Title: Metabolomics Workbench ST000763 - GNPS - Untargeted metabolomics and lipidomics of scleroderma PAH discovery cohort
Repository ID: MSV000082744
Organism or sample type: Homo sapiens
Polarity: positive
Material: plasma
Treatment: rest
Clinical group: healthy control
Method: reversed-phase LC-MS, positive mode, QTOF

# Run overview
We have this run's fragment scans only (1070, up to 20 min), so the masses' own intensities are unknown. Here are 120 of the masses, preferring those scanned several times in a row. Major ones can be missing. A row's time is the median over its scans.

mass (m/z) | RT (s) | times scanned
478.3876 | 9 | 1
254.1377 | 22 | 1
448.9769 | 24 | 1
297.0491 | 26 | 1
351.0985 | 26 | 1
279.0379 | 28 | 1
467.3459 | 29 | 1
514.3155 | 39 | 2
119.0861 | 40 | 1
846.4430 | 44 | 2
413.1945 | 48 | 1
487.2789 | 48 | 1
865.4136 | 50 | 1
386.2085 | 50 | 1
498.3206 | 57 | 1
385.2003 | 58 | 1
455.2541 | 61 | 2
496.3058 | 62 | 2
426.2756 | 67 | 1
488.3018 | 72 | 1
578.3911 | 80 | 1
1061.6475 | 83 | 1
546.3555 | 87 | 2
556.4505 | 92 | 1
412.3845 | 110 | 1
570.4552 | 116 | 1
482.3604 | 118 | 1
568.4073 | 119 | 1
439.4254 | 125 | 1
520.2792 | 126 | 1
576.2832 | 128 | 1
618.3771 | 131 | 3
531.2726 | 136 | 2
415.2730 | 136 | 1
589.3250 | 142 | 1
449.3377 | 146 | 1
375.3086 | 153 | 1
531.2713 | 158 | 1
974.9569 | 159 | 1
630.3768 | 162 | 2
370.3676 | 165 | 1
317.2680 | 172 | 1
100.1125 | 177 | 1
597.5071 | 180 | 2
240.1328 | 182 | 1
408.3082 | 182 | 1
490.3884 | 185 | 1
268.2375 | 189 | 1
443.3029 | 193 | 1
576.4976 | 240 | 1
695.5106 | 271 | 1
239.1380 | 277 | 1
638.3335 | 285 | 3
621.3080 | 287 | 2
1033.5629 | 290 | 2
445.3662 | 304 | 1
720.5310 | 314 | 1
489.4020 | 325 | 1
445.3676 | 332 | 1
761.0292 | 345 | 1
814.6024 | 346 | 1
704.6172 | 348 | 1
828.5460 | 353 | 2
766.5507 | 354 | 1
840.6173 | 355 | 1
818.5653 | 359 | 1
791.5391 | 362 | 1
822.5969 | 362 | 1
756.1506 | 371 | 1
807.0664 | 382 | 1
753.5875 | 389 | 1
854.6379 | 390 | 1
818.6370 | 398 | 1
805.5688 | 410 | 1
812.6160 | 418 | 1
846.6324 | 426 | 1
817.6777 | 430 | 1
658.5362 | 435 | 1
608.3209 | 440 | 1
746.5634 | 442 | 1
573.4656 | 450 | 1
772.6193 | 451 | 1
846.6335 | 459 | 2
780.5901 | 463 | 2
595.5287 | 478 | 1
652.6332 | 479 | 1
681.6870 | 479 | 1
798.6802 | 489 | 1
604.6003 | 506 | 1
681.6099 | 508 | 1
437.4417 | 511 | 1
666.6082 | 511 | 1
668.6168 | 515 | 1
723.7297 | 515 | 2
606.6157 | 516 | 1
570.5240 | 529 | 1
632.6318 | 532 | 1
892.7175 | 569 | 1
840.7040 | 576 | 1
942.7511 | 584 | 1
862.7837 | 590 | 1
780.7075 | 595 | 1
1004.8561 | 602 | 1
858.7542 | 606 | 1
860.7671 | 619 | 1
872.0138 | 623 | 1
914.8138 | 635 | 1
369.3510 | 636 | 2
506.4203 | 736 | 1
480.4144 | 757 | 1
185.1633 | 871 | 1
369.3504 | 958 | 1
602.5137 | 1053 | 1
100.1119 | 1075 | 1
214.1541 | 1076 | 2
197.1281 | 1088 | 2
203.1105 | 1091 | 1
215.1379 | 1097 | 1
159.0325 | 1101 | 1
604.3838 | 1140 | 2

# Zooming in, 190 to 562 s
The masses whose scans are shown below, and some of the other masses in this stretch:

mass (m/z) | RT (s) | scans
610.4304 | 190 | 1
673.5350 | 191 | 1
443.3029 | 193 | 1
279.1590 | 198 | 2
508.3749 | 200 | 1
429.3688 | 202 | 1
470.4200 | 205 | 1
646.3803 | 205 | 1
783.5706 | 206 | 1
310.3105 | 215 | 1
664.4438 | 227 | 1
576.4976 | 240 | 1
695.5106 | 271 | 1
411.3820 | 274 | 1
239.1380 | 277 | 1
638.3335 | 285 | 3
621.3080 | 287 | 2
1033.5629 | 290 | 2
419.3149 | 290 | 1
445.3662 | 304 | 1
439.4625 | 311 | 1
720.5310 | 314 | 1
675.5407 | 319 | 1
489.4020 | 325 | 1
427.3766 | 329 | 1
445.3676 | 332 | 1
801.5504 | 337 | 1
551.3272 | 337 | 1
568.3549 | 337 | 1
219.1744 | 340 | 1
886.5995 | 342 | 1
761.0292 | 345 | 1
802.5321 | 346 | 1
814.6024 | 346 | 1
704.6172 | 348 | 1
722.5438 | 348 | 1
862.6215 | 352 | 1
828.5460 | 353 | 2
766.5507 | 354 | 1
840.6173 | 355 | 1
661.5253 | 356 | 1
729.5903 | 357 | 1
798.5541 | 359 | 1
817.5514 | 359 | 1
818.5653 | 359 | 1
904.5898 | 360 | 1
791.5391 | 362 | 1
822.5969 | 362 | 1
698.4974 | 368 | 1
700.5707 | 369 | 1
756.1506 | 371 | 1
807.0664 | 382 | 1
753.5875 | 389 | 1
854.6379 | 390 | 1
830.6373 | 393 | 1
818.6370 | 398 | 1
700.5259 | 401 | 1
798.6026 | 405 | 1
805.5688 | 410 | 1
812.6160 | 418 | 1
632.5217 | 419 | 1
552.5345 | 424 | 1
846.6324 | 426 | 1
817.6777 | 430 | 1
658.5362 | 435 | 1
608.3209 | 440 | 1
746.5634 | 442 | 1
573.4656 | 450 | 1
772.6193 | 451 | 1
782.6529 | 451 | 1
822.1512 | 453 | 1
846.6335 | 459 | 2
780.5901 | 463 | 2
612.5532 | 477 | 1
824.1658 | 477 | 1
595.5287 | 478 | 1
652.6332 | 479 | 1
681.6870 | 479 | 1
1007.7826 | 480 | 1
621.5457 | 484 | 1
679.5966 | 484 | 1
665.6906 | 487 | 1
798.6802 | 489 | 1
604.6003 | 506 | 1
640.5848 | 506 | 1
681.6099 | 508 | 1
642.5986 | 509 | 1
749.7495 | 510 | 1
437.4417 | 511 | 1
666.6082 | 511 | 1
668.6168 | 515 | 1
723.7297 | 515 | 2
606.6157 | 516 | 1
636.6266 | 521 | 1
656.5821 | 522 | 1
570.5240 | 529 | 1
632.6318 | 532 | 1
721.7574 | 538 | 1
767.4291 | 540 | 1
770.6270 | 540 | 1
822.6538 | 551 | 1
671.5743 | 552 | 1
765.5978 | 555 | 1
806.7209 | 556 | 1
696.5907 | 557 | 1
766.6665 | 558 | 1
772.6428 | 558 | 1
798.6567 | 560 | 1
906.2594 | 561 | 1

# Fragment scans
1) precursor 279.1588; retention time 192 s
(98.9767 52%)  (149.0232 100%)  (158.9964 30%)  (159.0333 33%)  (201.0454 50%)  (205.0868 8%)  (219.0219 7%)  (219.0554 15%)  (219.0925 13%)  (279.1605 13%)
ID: Likely calcium adduct ion: CaC10H27N2O4+.

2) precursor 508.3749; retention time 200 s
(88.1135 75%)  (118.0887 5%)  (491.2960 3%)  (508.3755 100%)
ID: Tentative composition C28H55KNO4+. Another ion of the same compound would help confirm this.

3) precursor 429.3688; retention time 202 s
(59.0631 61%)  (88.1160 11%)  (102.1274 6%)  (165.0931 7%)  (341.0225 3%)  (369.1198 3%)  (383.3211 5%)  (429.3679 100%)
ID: Tentative composition C29H49O2+. This scan alone may not settle the call.

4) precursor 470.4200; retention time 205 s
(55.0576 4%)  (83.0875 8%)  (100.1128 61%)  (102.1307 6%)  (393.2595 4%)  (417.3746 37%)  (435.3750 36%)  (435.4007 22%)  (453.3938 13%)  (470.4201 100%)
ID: Composition C28H56NO4+; not identified further. This scan alone may not settle the call.
Structure candidates for C28H55NO4 [M+H]+, most likely first: CCCCCCCCCCCCCCCCCCOC(=O)C(CC(C)C)N(C)C(=O)OCC 0.05; CCCCCCCCCCCCCCCCCOC(=O)C(CC(C)C)N(C)C(=O)OCCC 0.05; CCCCCCCCCCCCCCCOC(=O)C(CC(C)C)N(C)C(=O)OCC(C)(C)C 0.04; CCCCCCCCCCCCCCCCOC(=O)C(CC(C)C)N(C)C(=O)OCC(C)C 0.04; CCCCCCCCCCCCCCCCOC(=O)C(CC(C)C)N(C)C(=O)OCCCC 0.03; other 0.79
Annotated peaks: 100.1128 C6H14N+; 417.3746 C28H49O2+ (loss of 2 H2O + NH3); 453.3938 C28H53O4+ (loss of NH3); 470.4201 C28H56NO4+ (precursor)

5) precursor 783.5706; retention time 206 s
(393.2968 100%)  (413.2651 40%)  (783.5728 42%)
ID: Likely formula C46H80O8 ([M+Na]+, ion C46H80NaO8+).
Annotated peaks: 393.2968 C22H42NaO4+; 413.2651 C24H38NaO4+; 783.5728 C46H80NaO8+ (precursor)

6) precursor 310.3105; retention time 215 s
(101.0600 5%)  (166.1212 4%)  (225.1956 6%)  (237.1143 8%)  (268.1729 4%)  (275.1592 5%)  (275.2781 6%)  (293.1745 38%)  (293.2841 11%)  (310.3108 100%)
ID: Composition C20H40NO+; not identified further. This scan alone may not settle the call.

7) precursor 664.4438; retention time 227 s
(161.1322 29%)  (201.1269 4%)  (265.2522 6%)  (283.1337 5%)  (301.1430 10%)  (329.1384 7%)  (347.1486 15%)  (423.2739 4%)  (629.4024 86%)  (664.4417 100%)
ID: Tentative composition C37H62NO9+.
Annotated peaks: 161.1322 C12H17+; 201.1269 C14H17O+; 265.2522 C18H33O+; 283.1337 C18H19O3+; 301.1430 C18H21O4+; 329.1384 C19H21O5+; 347.1486 C19H23O6+; 423.2739 C24H39O6+; 629.4024 C37H57O8+ (loss of H2O + NH3); 664.4417 C37H62NO9+ (precursor)

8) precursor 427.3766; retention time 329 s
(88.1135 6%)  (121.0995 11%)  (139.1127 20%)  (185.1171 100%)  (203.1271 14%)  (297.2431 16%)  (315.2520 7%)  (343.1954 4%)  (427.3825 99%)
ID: Tentative formulas, best first: C26H51O4+, score 0.86. Top candidate: [M+H]+ of C26H50O4. If C26H51O4+: assigned ions: 315.2520 C18H35O4+, 297.2431 C18H33O3+, 203.1271 C10H19O4+, 185.1171 C10H17O3+, 139.1127 C9H15O+. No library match.

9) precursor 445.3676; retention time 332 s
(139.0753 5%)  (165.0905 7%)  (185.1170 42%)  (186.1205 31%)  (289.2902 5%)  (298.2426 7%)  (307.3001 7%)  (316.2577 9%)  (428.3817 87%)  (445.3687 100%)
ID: Tentative composition C29H49O3+. This scan alone may not settle the call.

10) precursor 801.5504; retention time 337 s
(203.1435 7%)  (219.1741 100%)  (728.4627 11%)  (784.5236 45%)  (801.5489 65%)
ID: Tentatively Irganox 3114, CC(C)(C)c1cc(Cn2c(=O)n(Cc3cc(C(C)(C)C)c(O)c(C(C)(C)C)c3)c(=O)n(Cc3cc(C(C)(C)C)c(O)c(C(C)(C)C)c3)c2=O)cc(C(C)(C)C)c1O (C48H69N3O6, [M+NH4]+). Class: Benzene and substituted derivatives.
Structure candidates for C48H69N3O6 [M+NH4]+, most likely first: Irganox 3114, CC(C)(C)c1cc(Cn2c(=O)n(Cc3cc(C(C)(C)C)c(O)c(C(C)(C)C)c3)c(=O)n(Cc3cc(C(C)(C)C)c(O)c(C(C)(C)C)c3)c2=O)cc(C(C)(C)C)c1O 0.66; other 0.34
Annotated peaks: 203.1435 C14H19O+; 219.1741 C15H23O+; 728.4627 C44H62N3O6+ (loss of C4H11N); 784.5236 C48H70N3O6+ (loss of NH3); 801.5489 C48H73N4O6+ (precursor)

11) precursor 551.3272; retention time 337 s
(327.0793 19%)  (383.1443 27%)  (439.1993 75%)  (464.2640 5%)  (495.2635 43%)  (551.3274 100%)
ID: Tentative composition C34H48O4P+. Another ion of the same compound would help confirm this.

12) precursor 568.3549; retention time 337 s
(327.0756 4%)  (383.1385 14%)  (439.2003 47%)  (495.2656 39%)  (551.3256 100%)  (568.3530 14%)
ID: Likely formula C34H47O4P ([M+NH4]+, ion C34H51NO4P+).
Structure candidates for C34H47O4P [M+NH4]+, most likely first: bis(2,4-ditert-butylphenyl) phenyl phosphate, CC(C)(C)c1ccc(OP(=O)(Oc2ccccc2)Oc2ccc(C(C)(C)C)cc2C(C)(C)C)c(C(C)(C)C)c1 0.22; CC(C)(C)c1ccc(OP(=O)(Oc2ccc(C(C)(C)C)cc2)Oc2ccc(C(C)(C)C)cc2C(C)(C)C)cc1 (in silico) 0.12; other 0.66
Annotated peaks: 383.1385 C22H24O4P+ (loss of C12H27N); 495.2656 C30H40O4P+ (loss of C4H11N); 551.3256 C34H48O4P+ (loss of NH3); 568.3530 C34H51NO4P+ (precursor)

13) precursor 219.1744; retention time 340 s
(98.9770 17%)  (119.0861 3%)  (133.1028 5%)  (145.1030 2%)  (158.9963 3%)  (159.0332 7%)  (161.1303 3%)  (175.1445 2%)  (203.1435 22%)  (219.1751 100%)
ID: Small ions: 119.0861 C9H11+. Formula: undetermined. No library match.

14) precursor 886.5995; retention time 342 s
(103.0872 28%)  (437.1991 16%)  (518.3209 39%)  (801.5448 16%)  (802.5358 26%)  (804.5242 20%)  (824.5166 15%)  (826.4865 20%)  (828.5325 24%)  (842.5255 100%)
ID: Small ions: 103.0872 C4H11N2O+. Formula: undetermined. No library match.

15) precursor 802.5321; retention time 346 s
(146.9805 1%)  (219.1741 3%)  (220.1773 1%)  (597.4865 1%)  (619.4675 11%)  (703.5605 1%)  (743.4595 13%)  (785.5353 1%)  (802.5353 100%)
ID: Probably PC 36:5, C44H78NO8P, as [M+Na]+.
Annotated peaks: 219.1741 C15H23O+; 743.4595 C41H69NaO8P+ (loss of C3H9N); 802.5353 C44H78NNaO8P+ (precursor)

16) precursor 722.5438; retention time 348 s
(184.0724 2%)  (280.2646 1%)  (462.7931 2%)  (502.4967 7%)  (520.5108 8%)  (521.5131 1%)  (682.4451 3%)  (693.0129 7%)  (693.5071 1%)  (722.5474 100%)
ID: Tentative composition C40H78NNaO6P+. Another ion of the same compound would help confirm this.
Annotated peaks: 280.2646 C18H34NO+; 722.5474 C40H78NNaO6P+ (precursor)

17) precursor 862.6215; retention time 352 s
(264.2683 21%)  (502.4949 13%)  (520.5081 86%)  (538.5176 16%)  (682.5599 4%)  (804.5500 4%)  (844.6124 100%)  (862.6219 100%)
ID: A weak lead: Hex2Cer 34:1;O2, C46H87NO13, [M+H]+.
Annotated peaks: 264.2683 C18H34N+; 502.4949 C34H64NO+; 520.5081 C34H66NO2+; 538.5176 C34H68NO3+; 682.5599 C40H76NO7+ (loss of C6H12O6); 804.5500 C42H78NO13+ (loss of C4H10); 844.6124 C46H86NO12+ (loss of H2O); 862.6219 C46H88NO13+ (precursor)

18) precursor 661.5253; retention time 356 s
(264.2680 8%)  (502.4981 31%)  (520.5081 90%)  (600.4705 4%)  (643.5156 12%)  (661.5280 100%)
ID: Probably PE-Cer 34:1;O2, C36H73N2O6P, as [M+H]+.
Annotated peaks: 264.2680 C18H34N+; 502.4981 C34H64NO+; 520.5081 C34H66NO2+ (loss of C2H8NO4P); 643.5156 C36H72N2O5P+ (loss of H2O); 661.5280 C36H74N2O6P+ (precursor)

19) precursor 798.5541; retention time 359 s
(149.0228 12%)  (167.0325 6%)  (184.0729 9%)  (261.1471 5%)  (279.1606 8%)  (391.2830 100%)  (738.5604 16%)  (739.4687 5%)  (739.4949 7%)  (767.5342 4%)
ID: A weak lead: PC 34:1;O, C42H82NO9P, [M+Na]+. This scan alone may not settle the call.
Annotated peaks: 149.0228 C8H5O3+; 167.0325 C6H8NaO4+; 279.1606 C16H23O4+; 738.5604 C39H81NO9P+ (loss of C3HNa)

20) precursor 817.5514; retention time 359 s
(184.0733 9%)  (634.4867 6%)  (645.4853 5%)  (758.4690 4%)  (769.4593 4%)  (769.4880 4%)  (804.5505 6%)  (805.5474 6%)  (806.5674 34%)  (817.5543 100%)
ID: Tentative composition C45H80NNaO8P+. What was isolated is the M+1 isotope of that ion.

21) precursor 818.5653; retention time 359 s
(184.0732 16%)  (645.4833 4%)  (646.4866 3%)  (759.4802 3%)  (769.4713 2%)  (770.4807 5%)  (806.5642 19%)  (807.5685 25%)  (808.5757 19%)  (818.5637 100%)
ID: Tentative composition C47H81NO8P+. This scan alone may not settle the call.

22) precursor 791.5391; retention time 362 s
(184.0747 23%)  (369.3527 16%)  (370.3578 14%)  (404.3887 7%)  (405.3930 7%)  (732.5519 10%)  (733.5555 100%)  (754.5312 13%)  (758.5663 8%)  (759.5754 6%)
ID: Tentative composition C43H78NNaO8P+. What was isolated is the M+1 isotope of that ion.

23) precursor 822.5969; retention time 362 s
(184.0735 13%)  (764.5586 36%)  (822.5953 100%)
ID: Tentative composition C47H83NO8P+.

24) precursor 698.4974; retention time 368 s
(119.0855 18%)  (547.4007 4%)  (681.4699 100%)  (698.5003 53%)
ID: Tentative composition C42H68NO7+.
Structure candidates for C42H64O7 [M+NH4]+, most likely first: CCCCCCCCCCCCCCCCCC(=O)OCC(O)C1OC(c2ccc(C)c(C)c2)OC2COC(c3ccc(C)c(C)c3)OC21 0.14; other 0.86
Annotated peaks: 119.0855 C9H11+; 547.4007 C33H55O6+ (loss of C9H13NO); 681.4699 C42H65O7+ (loss of NH3); 698.5003 C42H68NO7+ (precursor)

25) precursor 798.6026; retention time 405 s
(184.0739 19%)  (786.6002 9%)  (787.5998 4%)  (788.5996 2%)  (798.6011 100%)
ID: Composition C45H85NO8P+; not identified further. Class: Glycerophospholipids.
Annotated peaks: 184.0739 C5H15NO4P+; 798.6011 C45H85NO8P+ (precursor)

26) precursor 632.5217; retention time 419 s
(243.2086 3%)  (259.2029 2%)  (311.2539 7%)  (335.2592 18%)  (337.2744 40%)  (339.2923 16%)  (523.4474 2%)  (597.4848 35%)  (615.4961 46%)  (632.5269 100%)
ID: Composition C39H70NO5+; not identified further. Class: Glycerolipids.
Annotated peaks: 335.2592 C21H35O3+; 337.2744 C21H37O3+; 597.4848 C39H65O4+ (loss of H2O + NH3); 615.4961 C39H67O5+ (loss of NH3); 632.5269 C39H70NO5+ (precursor)

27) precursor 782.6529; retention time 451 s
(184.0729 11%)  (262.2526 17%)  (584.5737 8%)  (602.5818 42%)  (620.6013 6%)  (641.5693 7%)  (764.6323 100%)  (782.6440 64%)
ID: Composition C46H88NO8+; not identified further.

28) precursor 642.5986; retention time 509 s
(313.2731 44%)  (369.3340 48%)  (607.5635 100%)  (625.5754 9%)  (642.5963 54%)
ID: Lipid: DG 16:0_20:0 (C39H76O5, [M+NH4]+).
Annotated peaks: 313.2731 C19H37O3+; 369.3340 C23H45O3+; 607.5635 C39H75O4+ (loss of H2O + NH3); 625.5754 C39H77O5+ (loss of NH3); 642.5963 C39H80NO5+ (precursor)

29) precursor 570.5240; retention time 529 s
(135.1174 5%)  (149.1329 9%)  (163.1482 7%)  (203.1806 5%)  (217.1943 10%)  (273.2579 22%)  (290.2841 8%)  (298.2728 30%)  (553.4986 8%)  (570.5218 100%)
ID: Level 4: C38H68NO2+.
Annotated peaks: 135.1174 C10H15+; 149.1329 C11H17+; 163.1482 C12H19+; 203.1806 C15H23+; 217.1943 C16H25+; 273.2579 C20H33+; 290.2841 C20H36N+; 298.2728 C18H36NO2+; 553.4986 C38H65O2+ (loss of NH3); 570.5218 C38H68NO2+ (precursor)

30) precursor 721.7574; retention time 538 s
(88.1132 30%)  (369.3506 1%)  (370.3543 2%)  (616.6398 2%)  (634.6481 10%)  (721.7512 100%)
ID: Small ions: 88.1132 C5H14N+. Tentative formulas, best first: C47H97N2O2+, score 0.12. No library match.

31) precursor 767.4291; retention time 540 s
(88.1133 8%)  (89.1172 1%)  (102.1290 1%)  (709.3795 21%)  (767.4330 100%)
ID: Small ions: 102.1290 C6H16N+, 88.1133 C5H14N+. Formula: undetermined. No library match.

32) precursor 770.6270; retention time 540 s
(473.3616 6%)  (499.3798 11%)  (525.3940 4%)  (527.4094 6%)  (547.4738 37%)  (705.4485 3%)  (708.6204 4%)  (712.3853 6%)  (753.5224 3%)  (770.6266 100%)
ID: Tentative composition C48H84NO6+.
Annotated peaks: 473.3616 C30H49O4+; 499.3798 C32H51O4+; 525.3940 C34H53O4+; 527.4094 C34H55O4+; 547.4738 C35H63O4+; 770.6266 C48H84NO6+ (precursor)

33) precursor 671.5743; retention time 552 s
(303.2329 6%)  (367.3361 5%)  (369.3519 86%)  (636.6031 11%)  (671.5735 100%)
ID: Probably CE 20:5, C47H74O2, as [M+H]+.
Annotated peaks: 303.2329 C20H31O2+; 367.3361 C27H43+; 369.3519 C27H45+; 671.5735 C47H75O2+ (precursor)

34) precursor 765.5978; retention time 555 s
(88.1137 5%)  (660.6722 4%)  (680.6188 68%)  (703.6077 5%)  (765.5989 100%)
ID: Tentative composition C47H82NaO6+. Another ion of the same compound would help confirm this.

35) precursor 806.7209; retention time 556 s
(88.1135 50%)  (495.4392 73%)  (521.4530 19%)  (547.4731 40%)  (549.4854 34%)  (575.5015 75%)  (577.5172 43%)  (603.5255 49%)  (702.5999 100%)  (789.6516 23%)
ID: Composition C50H96NO6+; not identified further.
Annotated peaks: 495.4392 C31H59O4+; 521.4530 C33H61O4+; 547.4731 C35H63O4+; 549.4854 C35H65O4+; 575.5015 C37H67O4+; 577.5172 C37H69O4+; 603.5255 C38H69NO4+•

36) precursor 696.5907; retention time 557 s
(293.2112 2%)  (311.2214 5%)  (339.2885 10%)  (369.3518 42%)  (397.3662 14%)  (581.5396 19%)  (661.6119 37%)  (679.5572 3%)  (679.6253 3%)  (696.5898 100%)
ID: Tentative composition C45H78NO4+. Class: Steroids and steroid derivatives.
Annotated peaks: 293.2112 C18H29O3+; 311.2214 C18H31O4+; 339.2885 C21H39O3+; 369.3518 C27H45+; 397.3662 C25H49O3+; 696.5898 C45H78NO4+ (precursor)

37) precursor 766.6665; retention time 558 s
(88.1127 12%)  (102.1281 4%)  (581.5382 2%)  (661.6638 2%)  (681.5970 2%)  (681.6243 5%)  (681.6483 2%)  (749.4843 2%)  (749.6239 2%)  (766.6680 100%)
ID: Small ions: 102.1281 C6H16N+, 88.1127 C5H14N+. Formula: undetermined. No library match.

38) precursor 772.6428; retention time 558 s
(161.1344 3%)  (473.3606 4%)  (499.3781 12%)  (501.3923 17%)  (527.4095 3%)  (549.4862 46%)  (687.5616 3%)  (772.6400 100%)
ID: Tentative composition C48H86NO6+.
Annotated peaks: 473.3606 C30H49O4+; 499.3781 C32H51O4+; 501.3923 C32H53O4+; 527.4095 C34H55O4+; 549.4862 C35H65O4+; 772.6400 C48H86NO6+ (precursor)

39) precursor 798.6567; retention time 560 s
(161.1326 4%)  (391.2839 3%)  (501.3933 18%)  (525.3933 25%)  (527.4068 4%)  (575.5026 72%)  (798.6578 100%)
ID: Tentative composition C50H88NO6+.
Annotated peaks: 161.1326 C12H17+; 391.2839 C24H39O4+; 501.3933 C32H53O4+; 525.3933 C34H53O4+; 527.4068 C34H55O4+; 575.5026 C37H67O4+; 798.6578 C50H88NO6+ (precursor)

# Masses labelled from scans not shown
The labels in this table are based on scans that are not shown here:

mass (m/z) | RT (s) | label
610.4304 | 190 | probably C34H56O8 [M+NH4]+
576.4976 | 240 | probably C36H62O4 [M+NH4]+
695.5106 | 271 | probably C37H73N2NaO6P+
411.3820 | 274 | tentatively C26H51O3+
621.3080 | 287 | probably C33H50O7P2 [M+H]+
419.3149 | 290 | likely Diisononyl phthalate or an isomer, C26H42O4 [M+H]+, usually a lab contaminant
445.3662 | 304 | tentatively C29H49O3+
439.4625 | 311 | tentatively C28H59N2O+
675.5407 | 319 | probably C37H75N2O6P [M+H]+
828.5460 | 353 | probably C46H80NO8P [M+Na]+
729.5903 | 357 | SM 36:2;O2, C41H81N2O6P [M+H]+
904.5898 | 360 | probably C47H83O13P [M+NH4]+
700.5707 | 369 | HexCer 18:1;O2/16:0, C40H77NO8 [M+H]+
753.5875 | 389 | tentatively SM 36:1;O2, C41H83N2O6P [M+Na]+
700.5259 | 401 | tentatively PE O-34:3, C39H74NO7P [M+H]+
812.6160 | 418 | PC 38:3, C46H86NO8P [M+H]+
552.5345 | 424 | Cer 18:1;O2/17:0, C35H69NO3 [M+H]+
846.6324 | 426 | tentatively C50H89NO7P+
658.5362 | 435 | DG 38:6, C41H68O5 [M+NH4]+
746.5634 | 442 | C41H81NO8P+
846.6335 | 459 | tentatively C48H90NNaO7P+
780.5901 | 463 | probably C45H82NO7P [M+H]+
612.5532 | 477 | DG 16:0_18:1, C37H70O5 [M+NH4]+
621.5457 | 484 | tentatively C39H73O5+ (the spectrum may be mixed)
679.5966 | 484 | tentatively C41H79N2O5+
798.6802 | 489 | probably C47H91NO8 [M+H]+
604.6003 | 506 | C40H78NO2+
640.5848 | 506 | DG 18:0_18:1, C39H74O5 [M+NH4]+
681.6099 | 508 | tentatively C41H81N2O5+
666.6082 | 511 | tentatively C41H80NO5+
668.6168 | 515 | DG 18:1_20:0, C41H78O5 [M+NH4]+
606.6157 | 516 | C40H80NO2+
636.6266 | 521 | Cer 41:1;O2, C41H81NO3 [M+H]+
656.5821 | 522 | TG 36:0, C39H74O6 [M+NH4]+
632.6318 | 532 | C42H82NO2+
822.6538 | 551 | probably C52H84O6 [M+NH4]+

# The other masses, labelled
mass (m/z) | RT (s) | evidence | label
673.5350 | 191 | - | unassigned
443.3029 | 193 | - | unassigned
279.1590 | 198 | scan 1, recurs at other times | probably a calcium adduct ion (perhaps background, or a peak's tail)
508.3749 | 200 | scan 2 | tentatively C28H55KNO4+
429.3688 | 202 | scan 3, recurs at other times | tentatively C29H49O2+ (perhaps background, or a peak's tail)
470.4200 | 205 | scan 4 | probably C28H56NO4+
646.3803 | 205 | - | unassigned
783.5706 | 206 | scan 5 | probably C46H80O8 [M+Na]+
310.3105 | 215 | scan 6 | probably C20H40NO+
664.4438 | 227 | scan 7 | tentatively C37H62NO9+
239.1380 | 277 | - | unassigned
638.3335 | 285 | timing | probably [M+NH4]+ of the molecule that gives 621.3080 (C33H50O7P2)
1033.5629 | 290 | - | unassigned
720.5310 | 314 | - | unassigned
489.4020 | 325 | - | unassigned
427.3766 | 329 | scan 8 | unassigned
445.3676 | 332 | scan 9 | tentatively C29H49O3+
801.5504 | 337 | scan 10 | tentatively Irganox 3114, C48H69N3O6 [M+NH4]+, usually a lab contaminant
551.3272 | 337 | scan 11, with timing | probably [M+H]+ of the molecule that gives 568.3549 (C34H47O4P)
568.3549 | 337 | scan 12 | probably C34H47O4P [M+NH4]+
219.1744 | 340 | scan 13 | unassigned
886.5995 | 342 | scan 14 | unassigned
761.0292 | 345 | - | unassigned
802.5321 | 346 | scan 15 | likely PC 36:5, C44H78NO8P [M+Na]+
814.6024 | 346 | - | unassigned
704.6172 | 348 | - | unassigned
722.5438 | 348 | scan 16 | tentatively C40H78NNaO6P+
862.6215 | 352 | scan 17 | tentatively Hex2Cer 34:1;O2, C46H87NO13 [M+H]+
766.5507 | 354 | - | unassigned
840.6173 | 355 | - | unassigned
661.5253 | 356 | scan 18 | likely PE-Cer 34:1;O2, C36H73N2O6P [M+H]+
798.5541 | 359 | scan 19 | tentatively PC 34:1;O, C42H82NO9P [M+Na]+
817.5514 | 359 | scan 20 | perhaps an isotope peak of C45H80NNaO8P+
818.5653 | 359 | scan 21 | tentatively C47H81NO8P+
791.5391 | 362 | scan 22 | perhaps an isotope peak of C43H78NNaO8P+
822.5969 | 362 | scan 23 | perhaps an isotope peak of C47H83NO8P+
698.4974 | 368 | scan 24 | tentatively C42H68NO7+
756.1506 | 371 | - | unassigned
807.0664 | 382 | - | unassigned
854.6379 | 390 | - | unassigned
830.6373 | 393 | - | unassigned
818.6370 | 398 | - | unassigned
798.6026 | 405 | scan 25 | C45H85NO8P+
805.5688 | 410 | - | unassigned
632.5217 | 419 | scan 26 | C39H70NO5+
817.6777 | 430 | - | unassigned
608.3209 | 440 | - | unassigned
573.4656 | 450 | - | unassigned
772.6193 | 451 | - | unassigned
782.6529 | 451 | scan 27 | probably C46H88NO8+
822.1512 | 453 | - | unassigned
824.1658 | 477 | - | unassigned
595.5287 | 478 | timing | probably [M+H]+ of the molecule that gives 612.5532 (DG 16:0_18:1)
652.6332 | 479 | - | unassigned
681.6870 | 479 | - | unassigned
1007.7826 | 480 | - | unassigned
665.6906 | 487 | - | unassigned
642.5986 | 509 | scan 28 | DG 16:0_20:0, C39H76O5 [M+NH4]+
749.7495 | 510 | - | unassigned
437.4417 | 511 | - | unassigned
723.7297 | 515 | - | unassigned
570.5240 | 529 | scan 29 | C38H68NO2+
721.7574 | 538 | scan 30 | unassigned
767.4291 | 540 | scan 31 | unassigned
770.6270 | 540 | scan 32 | tentatively C48H84NO6+
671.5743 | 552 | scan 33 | likely CE 20:5, C47H74O2 [M+H]+
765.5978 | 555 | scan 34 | tentatively C47H82NaO6+
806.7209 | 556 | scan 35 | C50H96NO6+
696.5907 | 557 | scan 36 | tentatively C45H78NO4+
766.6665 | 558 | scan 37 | unassigned
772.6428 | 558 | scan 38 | tentatively C48H86NO6+
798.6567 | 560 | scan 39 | tentatively C50H88NO6+
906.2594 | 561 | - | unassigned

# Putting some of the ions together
- At 287 s, 2 masses probably come from one molecule, C33H50O7P2: 621.3080 [M+H]+ and 638.3335 [M+NH4]+.
- At 337 s, 2 masses probably come from one molecule, C34H47O4P: 568.3549 [M+NH4]+ and 551.3272 [M+H]+.
- At 477 s, 2 masses probably come from one molecule, DG 16:0_18:1 (C37H70O5): 612.5532 [M+NH4]+ and 595.5287 [M+H]+.